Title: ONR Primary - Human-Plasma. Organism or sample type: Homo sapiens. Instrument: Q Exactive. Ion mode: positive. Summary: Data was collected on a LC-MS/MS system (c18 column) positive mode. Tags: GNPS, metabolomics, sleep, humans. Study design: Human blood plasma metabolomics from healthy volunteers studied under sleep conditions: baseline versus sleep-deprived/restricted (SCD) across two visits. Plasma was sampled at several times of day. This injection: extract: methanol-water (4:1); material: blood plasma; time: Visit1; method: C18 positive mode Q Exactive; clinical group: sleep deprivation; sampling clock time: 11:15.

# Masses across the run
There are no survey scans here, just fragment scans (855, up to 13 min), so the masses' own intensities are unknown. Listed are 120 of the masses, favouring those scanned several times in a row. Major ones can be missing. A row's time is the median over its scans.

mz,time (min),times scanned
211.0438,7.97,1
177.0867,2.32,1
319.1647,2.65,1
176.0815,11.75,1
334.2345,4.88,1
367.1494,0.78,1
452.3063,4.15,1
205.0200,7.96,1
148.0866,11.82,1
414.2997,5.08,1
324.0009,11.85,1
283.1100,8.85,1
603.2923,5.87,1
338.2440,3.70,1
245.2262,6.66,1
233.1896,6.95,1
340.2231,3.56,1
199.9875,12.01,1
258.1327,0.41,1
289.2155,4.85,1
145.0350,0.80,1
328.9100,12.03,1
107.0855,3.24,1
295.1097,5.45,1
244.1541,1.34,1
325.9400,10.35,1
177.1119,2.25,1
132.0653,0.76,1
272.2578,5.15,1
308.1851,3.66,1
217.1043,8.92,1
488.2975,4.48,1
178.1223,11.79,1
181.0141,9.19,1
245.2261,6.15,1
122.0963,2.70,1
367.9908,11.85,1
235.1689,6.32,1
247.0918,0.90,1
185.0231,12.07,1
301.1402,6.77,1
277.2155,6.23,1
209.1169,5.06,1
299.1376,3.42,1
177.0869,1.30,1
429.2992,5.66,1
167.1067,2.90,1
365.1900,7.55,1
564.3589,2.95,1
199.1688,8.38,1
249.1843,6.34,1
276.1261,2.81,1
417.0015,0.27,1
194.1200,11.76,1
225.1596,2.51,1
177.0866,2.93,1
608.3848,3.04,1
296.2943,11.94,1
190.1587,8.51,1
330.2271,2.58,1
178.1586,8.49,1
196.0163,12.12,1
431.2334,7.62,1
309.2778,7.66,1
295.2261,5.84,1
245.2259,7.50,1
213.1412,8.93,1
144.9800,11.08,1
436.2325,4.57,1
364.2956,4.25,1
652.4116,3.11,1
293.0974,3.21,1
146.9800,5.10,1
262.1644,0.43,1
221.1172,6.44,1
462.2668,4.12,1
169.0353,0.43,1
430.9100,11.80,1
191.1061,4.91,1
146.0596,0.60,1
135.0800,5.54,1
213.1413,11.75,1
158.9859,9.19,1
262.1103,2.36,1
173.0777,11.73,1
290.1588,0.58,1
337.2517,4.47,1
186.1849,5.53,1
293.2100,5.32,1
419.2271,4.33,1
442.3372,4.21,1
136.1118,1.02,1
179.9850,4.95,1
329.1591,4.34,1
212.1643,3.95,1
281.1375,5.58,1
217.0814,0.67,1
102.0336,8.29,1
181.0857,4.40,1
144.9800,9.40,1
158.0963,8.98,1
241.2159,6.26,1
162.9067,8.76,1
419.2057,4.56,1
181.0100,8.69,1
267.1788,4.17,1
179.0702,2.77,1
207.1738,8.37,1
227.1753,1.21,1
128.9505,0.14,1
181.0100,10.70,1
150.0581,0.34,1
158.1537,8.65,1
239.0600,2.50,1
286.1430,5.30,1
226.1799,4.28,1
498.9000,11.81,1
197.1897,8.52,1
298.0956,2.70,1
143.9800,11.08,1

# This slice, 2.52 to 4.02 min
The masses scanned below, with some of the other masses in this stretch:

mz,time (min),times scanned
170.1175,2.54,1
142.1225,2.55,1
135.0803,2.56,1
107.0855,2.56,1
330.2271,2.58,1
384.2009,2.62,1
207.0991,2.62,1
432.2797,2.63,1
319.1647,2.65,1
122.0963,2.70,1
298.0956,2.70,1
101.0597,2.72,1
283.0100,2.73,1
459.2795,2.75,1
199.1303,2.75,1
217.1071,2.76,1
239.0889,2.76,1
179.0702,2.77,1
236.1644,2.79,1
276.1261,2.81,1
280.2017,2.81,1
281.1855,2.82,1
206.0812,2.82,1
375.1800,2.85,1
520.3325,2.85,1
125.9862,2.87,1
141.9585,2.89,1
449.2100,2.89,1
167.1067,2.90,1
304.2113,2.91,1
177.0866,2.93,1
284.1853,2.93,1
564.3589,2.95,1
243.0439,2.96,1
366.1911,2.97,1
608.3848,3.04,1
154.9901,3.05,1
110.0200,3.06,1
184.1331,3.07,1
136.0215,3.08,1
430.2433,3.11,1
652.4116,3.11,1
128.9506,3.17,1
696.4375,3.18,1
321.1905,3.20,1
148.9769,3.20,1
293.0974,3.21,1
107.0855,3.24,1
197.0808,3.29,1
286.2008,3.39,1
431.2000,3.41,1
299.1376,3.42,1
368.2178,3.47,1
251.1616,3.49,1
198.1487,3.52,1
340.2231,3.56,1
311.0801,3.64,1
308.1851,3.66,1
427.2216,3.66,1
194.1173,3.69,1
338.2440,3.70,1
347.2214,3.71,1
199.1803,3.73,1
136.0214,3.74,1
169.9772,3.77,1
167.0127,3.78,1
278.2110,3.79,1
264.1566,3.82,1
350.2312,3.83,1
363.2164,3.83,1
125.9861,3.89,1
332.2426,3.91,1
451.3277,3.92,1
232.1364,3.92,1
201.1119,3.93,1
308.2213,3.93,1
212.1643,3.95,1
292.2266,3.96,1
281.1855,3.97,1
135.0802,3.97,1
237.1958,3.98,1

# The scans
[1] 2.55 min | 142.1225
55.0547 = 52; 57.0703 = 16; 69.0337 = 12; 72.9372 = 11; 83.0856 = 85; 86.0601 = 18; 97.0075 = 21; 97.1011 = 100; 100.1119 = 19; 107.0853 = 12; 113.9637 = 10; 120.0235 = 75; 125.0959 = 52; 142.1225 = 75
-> Ion formula C8H16NO+; adduct and structure open. Estimated probability 0.99.
Assigned peaks:
55.0547 C4H7+ (loss of C4H9NO)
57.0703 C4H9+ (loss of C4H7NO)
69.0337 C4H5O+ (loss of C4H11N)
83.0856 C6H11+ (loss of C2H5NO)
86.0601 C4H8NO+ (loss of C4H8)
97.1011 C7H13+ (loss of CH3NO)
100.1119 C6H14N+ (loss of C2H2O)
107.0853 C8H11+ (loss of H2O + NH3)
125.0959 C8H13O+ (loss of NH3)
142.1225 precursor

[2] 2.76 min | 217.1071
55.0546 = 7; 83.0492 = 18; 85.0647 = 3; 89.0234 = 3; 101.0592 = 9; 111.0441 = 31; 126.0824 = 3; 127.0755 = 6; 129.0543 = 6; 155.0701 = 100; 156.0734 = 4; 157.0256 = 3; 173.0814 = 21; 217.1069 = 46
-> Ion C10H17O5+, likely [M+H]+ of C10H16O5; structure open. Estimated probability 0.80.
Assigned peaks:
55.0546 C4H7+ (loss of C6H10O5)
83.0492 C5H7O+ (loss of C5H10O4)
101.0592 C5H9O2+ (loss of C5H8O3)
111.0441 C6H7O2+ (loss of C4H10O3)
127.0755 C7H11O2+ (loss of C3H6O3)
129.0543 C6H9O3+ (loss of C4H8O2)
155.0701 C8H11O3+ (loss of C2H6O2)
173.0814 C8H13O4+ (loss of C2H4O)
217.1069 precursor

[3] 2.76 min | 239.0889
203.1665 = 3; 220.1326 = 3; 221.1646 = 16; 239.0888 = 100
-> Elutes with scan 2, and the two masses fit one molecule, C10H16O5, as [M+H]+ there and [M+Na]+ here. That would make the ion C10H16NaO5+.

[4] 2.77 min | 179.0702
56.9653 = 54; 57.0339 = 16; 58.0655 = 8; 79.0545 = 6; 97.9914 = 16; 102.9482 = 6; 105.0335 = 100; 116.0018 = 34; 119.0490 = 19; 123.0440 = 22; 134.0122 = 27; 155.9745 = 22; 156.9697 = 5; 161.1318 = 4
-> Tentative composition C10H11O3+. This spectrum alone may not be enough to confirm it. Estimated probability 0.83.
Assigned peaks:
57.0339 C3H5O+ (loss of C7H6O2)
79.0545 C6H7+ (loss of C4H4O3)
105.0335 C7H5O+ (loss of C3H6O2)
119.0490 C8H7O+ (loss of C2H4O2)
123.0440 C7H7O2+ (loss of C3H4O)
Ranked candidates:
0.06 oxiran-2-ylmethyl benzoate, O=C(OCC1CO1)c1ccccc1 as [M+H]+
0.04 2,3-dihydroxypropyl benzoate, O=C(OCC(O)CO)c1ccccc1 as [M+H-H2O]+
0.90 something else

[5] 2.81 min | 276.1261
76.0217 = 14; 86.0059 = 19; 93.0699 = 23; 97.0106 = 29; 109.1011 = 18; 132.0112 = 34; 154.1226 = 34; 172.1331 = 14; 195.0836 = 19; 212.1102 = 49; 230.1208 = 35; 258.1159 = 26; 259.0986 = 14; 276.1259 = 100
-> Tentatively 2-(7-carboxyheptyl)-1,3-thiazolidine-4-carboxylic acid, O=C(O)CCCCCCCC1NC(C(=O)O)CS1 (C12H21NO4S, [M+H]+). Estimated probability 0.68.
Assigned peaks:
76.0217 C2H6NS+
86.0059 C3H4NS+ (loss of C9H18O4)
93.0699 C7H9+ (loss of C5H13NO4S)
97.0106 C5H5S+ (loss of C7H17NO4)
109.1011 C8H13+ (loss of C4H9NO4S)
132.0112 C4H6NO2S+ (loss of C8H16O2)
154.1226 C9H16NO+ (loss of C3H6O3S)
172.1331 C9H18NO2+ (loss of C3H4O2S)
195.0836 C11H15OS+
212.1102 C11H18NOS+ (loss of CH2O2 + H2O)
230.1208 C11H20NO2S+ (loss of CH2O2)
258.1159 C12H20NO3S+ (loss of H2O)
276.1259 precursor
Ranked candidates for C12H21NO4S [M+H]+:
0.68 2-(7-carboxyheptyl)-1,3-thiazolidine-4-carboxylic acid, O=C(O)CCCCCCCC1NC(C(=O)O)CS1
0.32 something else

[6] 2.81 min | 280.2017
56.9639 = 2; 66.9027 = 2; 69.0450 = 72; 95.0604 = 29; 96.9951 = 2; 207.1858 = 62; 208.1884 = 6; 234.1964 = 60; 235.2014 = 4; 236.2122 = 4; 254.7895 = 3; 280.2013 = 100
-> Ion formula C15H26N3O2+; adduct and structure open. Estimated probability 0.99.
Assigned peaks:
69.0450 C3H5N2+
95.0604 C5H7N2+ (loss of C10H19NO2)
207.1858 C13H23N2+ (loss of C2H3NO2)
234.1964 C14H24N3+ (loss of CH2O2)
236.2122 C14H26N3+ (loss of CO2)
280.2013 precursor

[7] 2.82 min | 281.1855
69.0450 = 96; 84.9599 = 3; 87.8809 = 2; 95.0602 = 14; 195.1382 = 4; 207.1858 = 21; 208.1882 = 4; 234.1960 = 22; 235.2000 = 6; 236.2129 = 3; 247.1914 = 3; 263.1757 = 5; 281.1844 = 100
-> Ion C15H25N2O3+, likely [M+H]+ of C15H24N2O3; structure open. A better scan would help confirm this. Estimated probability 0.76.
Assigned peaks:
69.0450 C3H5N2+
95.0602 C5H7N2+ (loss of C10H18O3)
207.1858 C13H23N2+ (loss of C2H2O3)
263.1757 C15H23N2O2+ (loss of H2O)
281.1844 precursor

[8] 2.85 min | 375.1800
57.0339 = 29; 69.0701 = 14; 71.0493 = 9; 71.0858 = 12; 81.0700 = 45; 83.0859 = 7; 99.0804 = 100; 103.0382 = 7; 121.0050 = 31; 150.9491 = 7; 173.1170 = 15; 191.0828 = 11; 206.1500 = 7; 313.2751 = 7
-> Fragments with one fitting formula: 173.1170 C9H17O3+, 99.0804 C6H11O+, 83.0859 C6H11+, 81.0700 C6H9+, 71.0858 C5H11+, 71.0493 C4H7O+, 69.0701 C5H9+, 57.0339 C3H5O+.

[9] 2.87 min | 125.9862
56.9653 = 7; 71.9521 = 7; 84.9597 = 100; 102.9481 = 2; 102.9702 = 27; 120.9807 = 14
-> Likely calcium adduct ion: CaC3H4NO2+. Estimated probability 0.65.

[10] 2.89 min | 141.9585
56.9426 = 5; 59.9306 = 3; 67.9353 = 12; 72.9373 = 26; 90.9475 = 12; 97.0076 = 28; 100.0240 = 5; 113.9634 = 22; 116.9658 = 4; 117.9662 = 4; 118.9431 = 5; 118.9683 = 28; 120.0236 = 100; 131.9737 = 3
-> Likely inorganic or metal-containing ion. Estimated probability 0.80.

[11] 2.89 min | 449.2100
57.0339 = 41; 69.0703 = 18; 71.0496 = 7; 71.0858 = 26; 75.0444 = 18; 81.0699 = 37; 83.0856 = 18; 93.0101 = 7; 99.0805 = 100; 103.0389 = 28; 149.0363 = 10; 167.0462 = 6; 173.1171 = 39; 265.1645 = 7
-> Fragments with one fitting formula: 173.1171 C9H17O3+, 103.0389 C4H7O3+, 99.0805 C6H11O+, 83.0856 C6H11+, 81.0699 C6H9+, 75.0444 C3H7O2+, 71.0858 C5H11+, 71.0496 C4H7O+, 69.0703 C5H9+, 57.0339 C3H5O+.

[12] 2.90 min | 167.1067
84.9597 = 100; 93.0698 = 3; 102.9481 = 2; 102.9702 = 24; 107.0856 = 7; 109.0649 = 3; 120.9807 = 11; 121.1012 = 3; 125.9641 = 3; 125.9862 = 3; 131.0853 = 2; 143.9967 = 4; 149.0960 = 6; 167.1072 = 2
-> Tentative composition C10H15O2+. Some main peaks are unassigned, so the spectrum may be mixed.

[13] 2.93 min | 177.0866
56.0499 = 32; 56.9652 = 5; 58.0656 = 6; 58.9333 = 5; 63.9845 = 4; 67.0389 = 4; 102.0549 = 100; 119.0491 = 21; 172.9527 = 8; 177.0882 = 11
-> [M+H]+ of C6H12N2O4, probably Ethylenediaminediacetic acid, O=C(O)CNCCNCC(=O)O. Estimated probability 0.82.
Assigned peaks:
56.0499 C3H6N+ (loss of C3H7NO4)
58.0656 C3H8N+ (loss of C3H5NO4)
102.0549 C4H8NO2+ (piece *CCNCC(=O)O)
177.0882 precursor
Ranked candidates for C6H12N2O4 [M+H]+:
0.82 Ethylenediaminediacetic acid, O=C(O)CNCCNCC(=O)O
0.18 something else

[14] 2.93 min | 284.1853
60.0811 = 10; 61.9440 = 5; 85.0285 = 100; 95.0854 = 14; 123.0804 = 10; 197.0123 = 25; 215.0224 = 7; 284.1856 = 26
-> Ion formula C15H26NO4+; adduct and structure open. Estimated probability 1.00.
Assigned peaks:
60.0811 C3H10N+
85.0285 C4H5O2+ (loss of C11H21NO2)
95.0854 C7H11+ (loss of C8H15NO4)
123.0804 C8H11O+ (loss of C7H15NO3)
284.1856 precursor

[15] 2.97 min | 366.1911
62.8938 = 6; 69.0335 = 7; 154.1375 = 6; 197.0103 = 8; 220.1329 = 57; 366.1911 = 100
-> Tentative composition C19H28NO6+. A better scan would help confirm this. Estimated probability 0.74.
Assigned peaks:
69.0335 C4H5O+
220.1329 C13H18NO2+ (loss of C6H10O4)
366.1911 precursor

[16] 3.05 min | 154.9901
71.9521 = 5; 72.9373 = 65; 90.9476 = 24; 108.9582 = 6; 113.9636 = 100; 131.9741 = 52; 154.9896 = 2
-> Likely inorganic or metal-containing ion. Estimated probability 0.80.

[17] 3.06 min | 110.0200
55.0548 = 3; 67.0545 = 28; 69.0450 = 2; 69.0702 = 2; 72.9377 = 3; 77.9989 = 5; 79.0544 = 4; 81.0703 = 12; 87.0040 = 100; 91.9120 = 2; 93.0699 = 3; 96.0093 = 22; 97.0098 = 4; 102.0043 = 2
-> Unknown.

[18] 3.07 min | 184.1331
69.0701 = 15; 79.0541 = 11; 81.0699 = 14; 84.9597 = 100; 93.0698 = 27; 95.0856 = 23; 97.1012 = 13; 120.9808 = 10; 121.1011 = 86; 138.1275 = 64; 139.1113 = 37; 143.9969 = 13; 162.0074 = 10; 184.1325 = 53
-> Ion formula C10H18NO2+; adduct and structure open. Estimated probability 0.99.
Assigned peaks:
69.0701 C5H9+ (loss of C5H9NO2)
79.0541 C6H7+ (loss of C4H11NO2)
81.0699 C6H9+ (loss of C4H9NO2)
93.0698 C7H9+ (loss of C3H9NO2)
95.0856 C7H11+ (loss of C3H7NO2)
97.1012 C7H13+ (loss of C3H5NO2)
121.1011 C9H13+ (loss of CH5NO2)
138.1275 C9H16N+ (loss of CH2O2)
139.1113 C9H15O+ (loss of CH3NO)
184.1325 precursor
Ranked candidates:
0.13 10-amino-10-oxodecanoic acid, NC(=O)CCCCCCCCC(=O)O as [M+H-H2O]+
0.04 azacycloundecane-2,11-dione, O=C1CCCCCCCCC(=O)N1 as [M+H]+
0.83 something else

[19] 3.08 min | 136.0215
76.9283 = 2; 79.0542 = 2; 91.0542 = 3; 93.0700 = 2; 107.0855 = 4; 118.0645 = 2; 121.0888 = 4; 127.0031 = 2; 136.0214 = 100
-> Tentative composition C7H6NS+.

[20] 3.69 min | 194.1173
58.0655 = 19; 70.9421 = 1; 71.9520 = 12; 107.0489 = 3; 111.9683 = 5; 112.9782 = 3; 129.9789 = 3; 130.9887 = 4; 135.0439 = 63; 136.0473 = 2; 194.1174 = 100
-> Ion C11H16NO2+, likely [M]+ of C11H16NO2; structure open. Estimated probability 0.81.
Assigned peaks:
58.0655 C3H8N+ (loss of C8H8O2)
107.0489 C7H7O+ (loss of C4H9NO)
135.0439 C8H7O2+ (loss of C3H9N)
194.1174 precursor
Ranked candidates for C11H16NO2 [M]+:
0.48 (4-carboxyphenyl)methyl-trimethylazanium, C[N+](C)(C)Cc1ccc(C(=O)O)cc1
0.03 (3-carboxyphenyl)methyl-trimethylazanium, C[N+](C)(C)Cc1cccc(C(=O)O)c1
0.49 something else

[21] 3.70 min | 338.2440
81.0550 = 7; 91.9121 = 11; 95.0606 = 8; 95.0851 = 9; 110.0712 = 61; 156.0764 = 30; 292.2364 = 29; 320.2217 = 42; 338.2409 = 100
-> Fragments with one fitting formula: 156.0764 C6H10N3O2+, 110.0712 C5H8N3+, 95.0851 C7H11+, 95.0606 C5H7N2+. Often a marker: 110.0712 (histidine immonium); isomers are possible.

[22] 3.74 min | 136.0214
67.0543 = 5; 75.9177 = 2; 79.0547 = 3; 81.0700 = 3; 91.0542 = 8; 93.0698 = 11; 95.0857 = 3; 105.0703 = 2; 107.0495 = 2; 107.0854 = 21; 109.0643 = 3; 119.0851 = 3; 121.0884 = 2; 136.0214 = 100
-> No annotation.

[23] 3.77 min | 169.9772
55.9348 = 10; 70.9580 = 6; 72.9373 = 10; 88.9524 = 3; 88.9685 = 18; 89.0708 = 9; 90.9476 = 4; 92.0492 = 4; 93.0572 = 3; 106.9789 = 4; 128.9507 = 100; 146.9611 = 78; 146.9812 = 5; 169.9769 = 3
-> Likely inorganic or metal-containing ion. Estimated probability 0.80.

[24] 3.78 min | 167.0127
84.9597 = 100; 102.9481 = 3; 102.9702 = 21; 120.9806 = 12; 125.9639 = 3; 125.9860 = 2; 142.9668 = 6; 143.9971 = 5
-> Likely inorganic or metal-containing ion. Estimated probability 0.80.

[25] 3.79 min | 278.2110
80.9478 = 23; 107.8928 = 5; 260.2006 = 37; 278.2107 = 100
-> Ion C17H28NO2+, likely [M+H]+ of C17H27NO2; structure open. Estimated probability 0.77.
Assigned peaks:
260.2006 C17H26NO+ (loss of H2O)
278.2107 precursor
Ranked candidates for C17H27NO2 [M+H]+:
0.11 CC1CC(O)C23CC4CN(C)CCC4C2C(=O)CC3C1
0.04 CC1CC2CC(=O)C3CCCN4CCCCC23C4(O)C1
0.85 something else

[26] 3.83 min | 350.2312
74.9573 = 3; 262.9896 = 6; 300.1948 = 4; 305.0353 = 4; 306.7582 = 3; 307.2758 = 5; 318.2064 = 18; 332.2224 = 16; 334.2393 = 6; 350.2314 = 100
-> Tentative composition C20H32NO4+. Estimated probability 0.59.
Assigned peaks:
300.1948 C19H26NO2+
318.2064 C19H28NO3+ (loss of CH4O)
332.2224 C20H30NO3+ (loss of H2O)
350.2314 precursor

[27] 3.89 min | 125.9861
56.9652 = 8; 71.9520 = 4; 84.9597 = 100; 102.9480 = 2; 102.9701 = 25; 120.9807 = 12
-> Likely calcium adduct ion: CaC3H4NO2+. Estimated probability 0.65.

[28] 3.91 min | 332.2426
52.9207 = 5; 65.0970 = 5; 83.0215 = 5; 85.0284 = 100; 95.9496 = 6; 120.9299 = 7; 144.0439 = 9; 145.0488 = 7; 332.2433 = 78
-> Tentative composition C17H34NO5+. Estimated probability 0.72.
Assigned peaks:
85.0284 C4H5O2+
145.0488 C6H9O4+ (loss of C11H25NO)
332.2433 precursor

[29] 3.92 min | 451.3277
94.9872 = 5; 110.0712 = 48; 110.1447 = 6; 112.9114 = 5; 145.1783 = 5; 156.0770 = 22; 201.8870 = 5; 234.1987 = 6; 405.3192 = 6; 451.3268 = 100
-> Ion formula C24H43N4O4+; adduct and structure open. Estimated probability 0.98.
Assigned peaks:
110.0712 C5H8N3+
156.0770 C6H10N3O2+
451.3268 precursor

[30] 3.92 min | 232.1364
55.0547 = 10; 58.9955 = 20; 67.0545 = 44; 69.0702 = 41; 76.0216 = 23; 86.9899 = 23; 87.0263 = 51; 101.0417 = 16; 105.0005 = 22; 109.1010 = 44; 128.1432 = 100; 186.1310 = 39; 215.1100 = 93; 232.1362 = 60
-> [M+H]+ of C11H21NO2S, probably 2-heptyl-1,3-thiazolidine-4-carboxylic acid, CCCCCCCC1NC(C(=O)O)CS1. Estimated probability 0.71.
Assigned peaks:
55.0547 C4H7+ (loss of C7H15NO2S)
58.9955 C2H3S+ (loss of C9H19NO2)
67.0545 C5H7+ (loss of C6H15NO2S)
69.0702 C5H9+ (loss of C6H13NO2S)
76.0216 C2H6NS+ (loss of C9H16O2)
86.9899 C3H3OS+ (loss of C8H19NO)
87.0263 C4H7S+ (loss of C7H15NO2)
101.0417 C5H9S+ (loss of C6H13NO2)
105.0005 C3H5O2S+ (loss of C8H17N)
109.1010 C8H13+ (loss of C3H9NO2S)
128.1432 C8H18N+ (loss of C3H4O2S)
186.1310 C10H20NS+ (loss of CH2O2)
215.1100 C11H19O2S+ (loss of NH3)
232.1362 precursor
Ranked candidates for C11H21NO2S [M+H]+:
0.71 2-heptyl-1,3-thiazolidine-4-carboxylic acid, CCCCCCCC1NC(C(=O)O)CS1
0.03 2-heptan-3-yl-1,3-thiazolidine-4-carboxylic acid, CCCCC(CC)C1NC(C(=O)O)CS1
0.26 something else

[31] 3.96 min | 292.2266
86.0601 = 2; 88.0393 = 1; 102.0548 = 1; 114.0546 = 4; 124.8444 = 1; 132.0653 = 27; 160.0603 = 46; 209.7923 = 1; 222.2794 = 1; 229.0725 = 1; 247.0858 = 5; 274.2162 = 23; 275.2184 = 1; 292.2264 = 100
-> Tentative composition C18H30NO2+.

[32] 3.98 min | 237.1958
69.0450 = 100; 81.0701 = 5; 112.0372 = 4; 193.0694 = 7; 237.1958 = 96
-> Ion C14H25N2O+, likely [M+H]+ of C14H24N2O; structure open. Estimated probability 0.89.
Assigned peaks:
69.0450 C3H5N2+ (loss of C11H20O)
81.0701 C6H9+ (loss of C8H16N2O)
237.1958 precursor
Ranked candidates for C14H24N2O [M+H]+:
0.07 2-imidazol-1-yl-4-(2-methylbutan-2-yl)cyclohexan-1-ol, CCC(C)(C)C1CCC(O)C(n2ccnc2)C1
0.04 3-imidazol-1-yl-4-(2-methylbutan-2-yl)cyclohexan-1-ol, CCC(C)(C)C1CCC(O)CC1n1ccnc1
0.03 4-imidazol-1-yl-2,2,6,6-tetramethylhept-4-en-3-ol, CC(C)(C)C=C(C(O)C(C)(C)C)n1ccnc1
0.86 something else

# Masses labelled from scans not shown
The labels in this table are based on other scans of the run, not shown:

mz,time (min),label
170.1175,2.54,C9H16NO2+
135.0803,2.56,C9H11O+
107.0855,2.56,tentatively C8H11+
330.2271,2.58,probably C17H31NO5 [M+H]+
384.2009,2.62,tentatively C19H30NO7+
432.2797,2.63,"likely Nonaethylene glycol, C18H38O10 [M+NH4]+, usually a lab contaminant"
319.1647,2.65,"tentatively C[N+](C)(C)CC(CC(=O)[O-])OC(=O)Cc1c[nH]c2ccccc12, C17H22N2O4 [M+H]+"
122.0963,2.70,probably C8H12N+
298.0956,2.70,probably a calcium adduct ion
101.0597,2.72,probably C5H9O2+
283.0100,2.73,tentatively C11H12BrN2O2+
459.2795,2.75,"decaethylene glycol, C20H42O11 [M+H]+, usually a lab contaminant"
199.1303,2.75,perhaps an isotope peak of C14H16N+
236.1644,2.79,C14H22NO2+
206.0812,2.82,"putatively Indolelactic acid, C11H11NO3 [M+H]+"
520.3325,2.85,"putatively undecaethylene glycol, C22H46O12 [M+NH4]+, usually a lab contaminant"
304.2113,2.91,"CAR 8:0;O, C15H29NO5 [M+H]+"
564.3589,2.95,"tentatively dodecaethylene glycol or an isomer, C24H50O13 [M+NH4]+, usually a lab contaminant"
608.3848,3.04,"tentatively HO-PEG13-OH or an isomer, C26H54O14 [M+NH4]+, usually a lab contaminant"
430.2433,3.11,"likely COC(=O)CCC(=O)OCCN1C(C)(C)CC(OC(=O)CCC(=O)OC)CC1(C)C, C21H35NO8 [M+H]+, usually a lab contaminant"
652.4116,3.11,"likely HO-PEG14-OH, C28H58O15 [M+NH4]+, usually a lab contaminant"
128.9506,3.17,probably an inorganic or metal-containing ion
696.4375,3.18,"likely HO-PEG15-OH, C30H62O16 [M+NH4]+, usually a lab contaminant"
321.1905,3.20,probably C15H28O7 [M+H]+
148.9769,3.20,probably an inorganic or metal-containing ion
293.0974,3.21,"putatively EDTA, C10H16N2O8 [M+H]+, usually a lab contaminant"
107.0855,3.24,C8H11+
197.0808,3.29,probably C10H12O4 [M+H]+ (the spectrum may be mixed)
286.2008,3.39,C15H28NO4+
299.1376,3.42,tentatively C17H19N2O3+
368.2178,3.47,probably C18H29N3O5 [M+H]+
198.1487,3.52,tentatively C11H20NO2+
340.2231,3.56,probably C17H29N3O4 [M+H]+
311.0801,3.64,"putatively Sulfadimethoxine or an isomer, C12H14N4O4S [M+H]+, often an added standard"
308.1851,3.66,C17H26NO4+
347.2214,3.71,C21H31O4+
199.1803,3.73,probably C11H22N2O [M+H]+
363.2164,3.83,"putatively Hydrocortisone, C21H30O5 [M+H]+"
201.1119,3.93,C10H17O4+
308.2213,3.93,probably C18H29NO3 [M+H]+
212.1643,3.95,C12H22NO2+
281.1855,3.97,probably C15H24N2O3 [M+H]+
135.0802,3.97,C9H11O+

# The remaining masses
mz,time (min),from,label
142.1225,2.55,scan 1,C8H16NO+
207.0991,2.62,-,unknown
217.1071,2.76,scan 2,probably C10H16O5 [M+H]+
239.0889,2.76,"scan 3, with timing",probably [M+Na]+ of the molecule that gives 217.1071 (C10H16O5)
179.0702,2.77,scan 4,tentatively C10H11O3+
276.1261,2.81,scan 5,"tentatively 2-(7-carboxyheptyl)-1,3-thiazolidine-4-carboxylic acid, C12H21NO4S [M+H]+"
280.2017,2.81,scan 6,C15H26N3O2+
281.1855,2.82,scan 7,probably C15H24N2O3 [M+H]+
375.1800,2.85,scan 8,unknown
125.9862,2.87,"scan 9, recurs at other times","probably a calcium adduct ion (perhaps background, or a peak's tail)"
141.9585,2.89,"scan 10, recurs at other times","probably an inorganic or metal-containing ion (perhaps background, or a peak's tail)"
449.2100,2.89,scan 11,unknown
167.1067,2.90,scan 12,tentatively C10H15O2+ (the spectrum may be mixed)
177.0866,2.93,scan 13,"likely Ethylenediaminediacetic acid, C6H12N2O4 [M+H]+"
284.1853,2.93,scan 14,C15H26NO4+
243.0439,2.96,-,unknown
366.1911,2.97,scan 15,tentatively C19H28NO6+
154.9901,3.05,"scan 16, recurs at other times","probably an inorganic or metal-containing ion (perhaps background, or a peak's tail)"
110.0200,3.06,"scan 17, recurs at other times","unknown (perhaps background, or a peak's tail)"
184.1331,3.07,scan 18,C10H18NO2+
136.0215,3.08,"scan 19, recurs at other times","tentatively C7H6NS+ (perhaps background, or a peak's tail)"
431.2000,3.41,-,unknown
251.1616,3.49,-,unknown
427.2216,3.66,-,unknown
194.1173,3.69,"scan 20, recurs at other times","probably C11H16NO2 [M]+ (perhaps background, or a peak's tail)"
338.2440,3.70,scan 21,unknown
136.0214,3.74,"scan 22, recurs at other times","unknown (perhaps background, or a peak's tail)"
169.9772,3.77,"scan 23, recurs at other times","probably an inorganic or metal-containing ion (perhaps background, or a peak's tail)"
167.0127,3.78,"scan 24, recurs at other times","probably an inorganic or metal-containing ion (perhaps background, or a peak's tail)"
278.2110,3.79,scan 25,probably C17H27NO2 [M+H]+
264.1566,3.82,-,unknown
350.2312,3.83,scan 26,tentatively C20H32NO4+
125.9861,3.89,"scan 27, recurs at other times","probably a calcium adduct ion (perhaps background, or a peak's tail)"
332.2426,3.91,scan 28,tentatively C17H34NO5+
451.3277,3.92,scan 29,C24H43N4O4+
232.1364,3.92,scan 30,"likely 2-heptyl-1,3-thiazolidine-4-carboxylic acid, C11H21NO2S [M+H]+"
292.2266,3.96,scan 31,tentatively C18H30NO2+
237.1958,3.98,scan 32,probably C14H24N2O [M+H]+

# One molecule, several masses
- At 2.76 min, 2 masses probably come from one molecule, C10H16O5: 217.1071 [M+H]+ and 239.0889 [M+Na]+.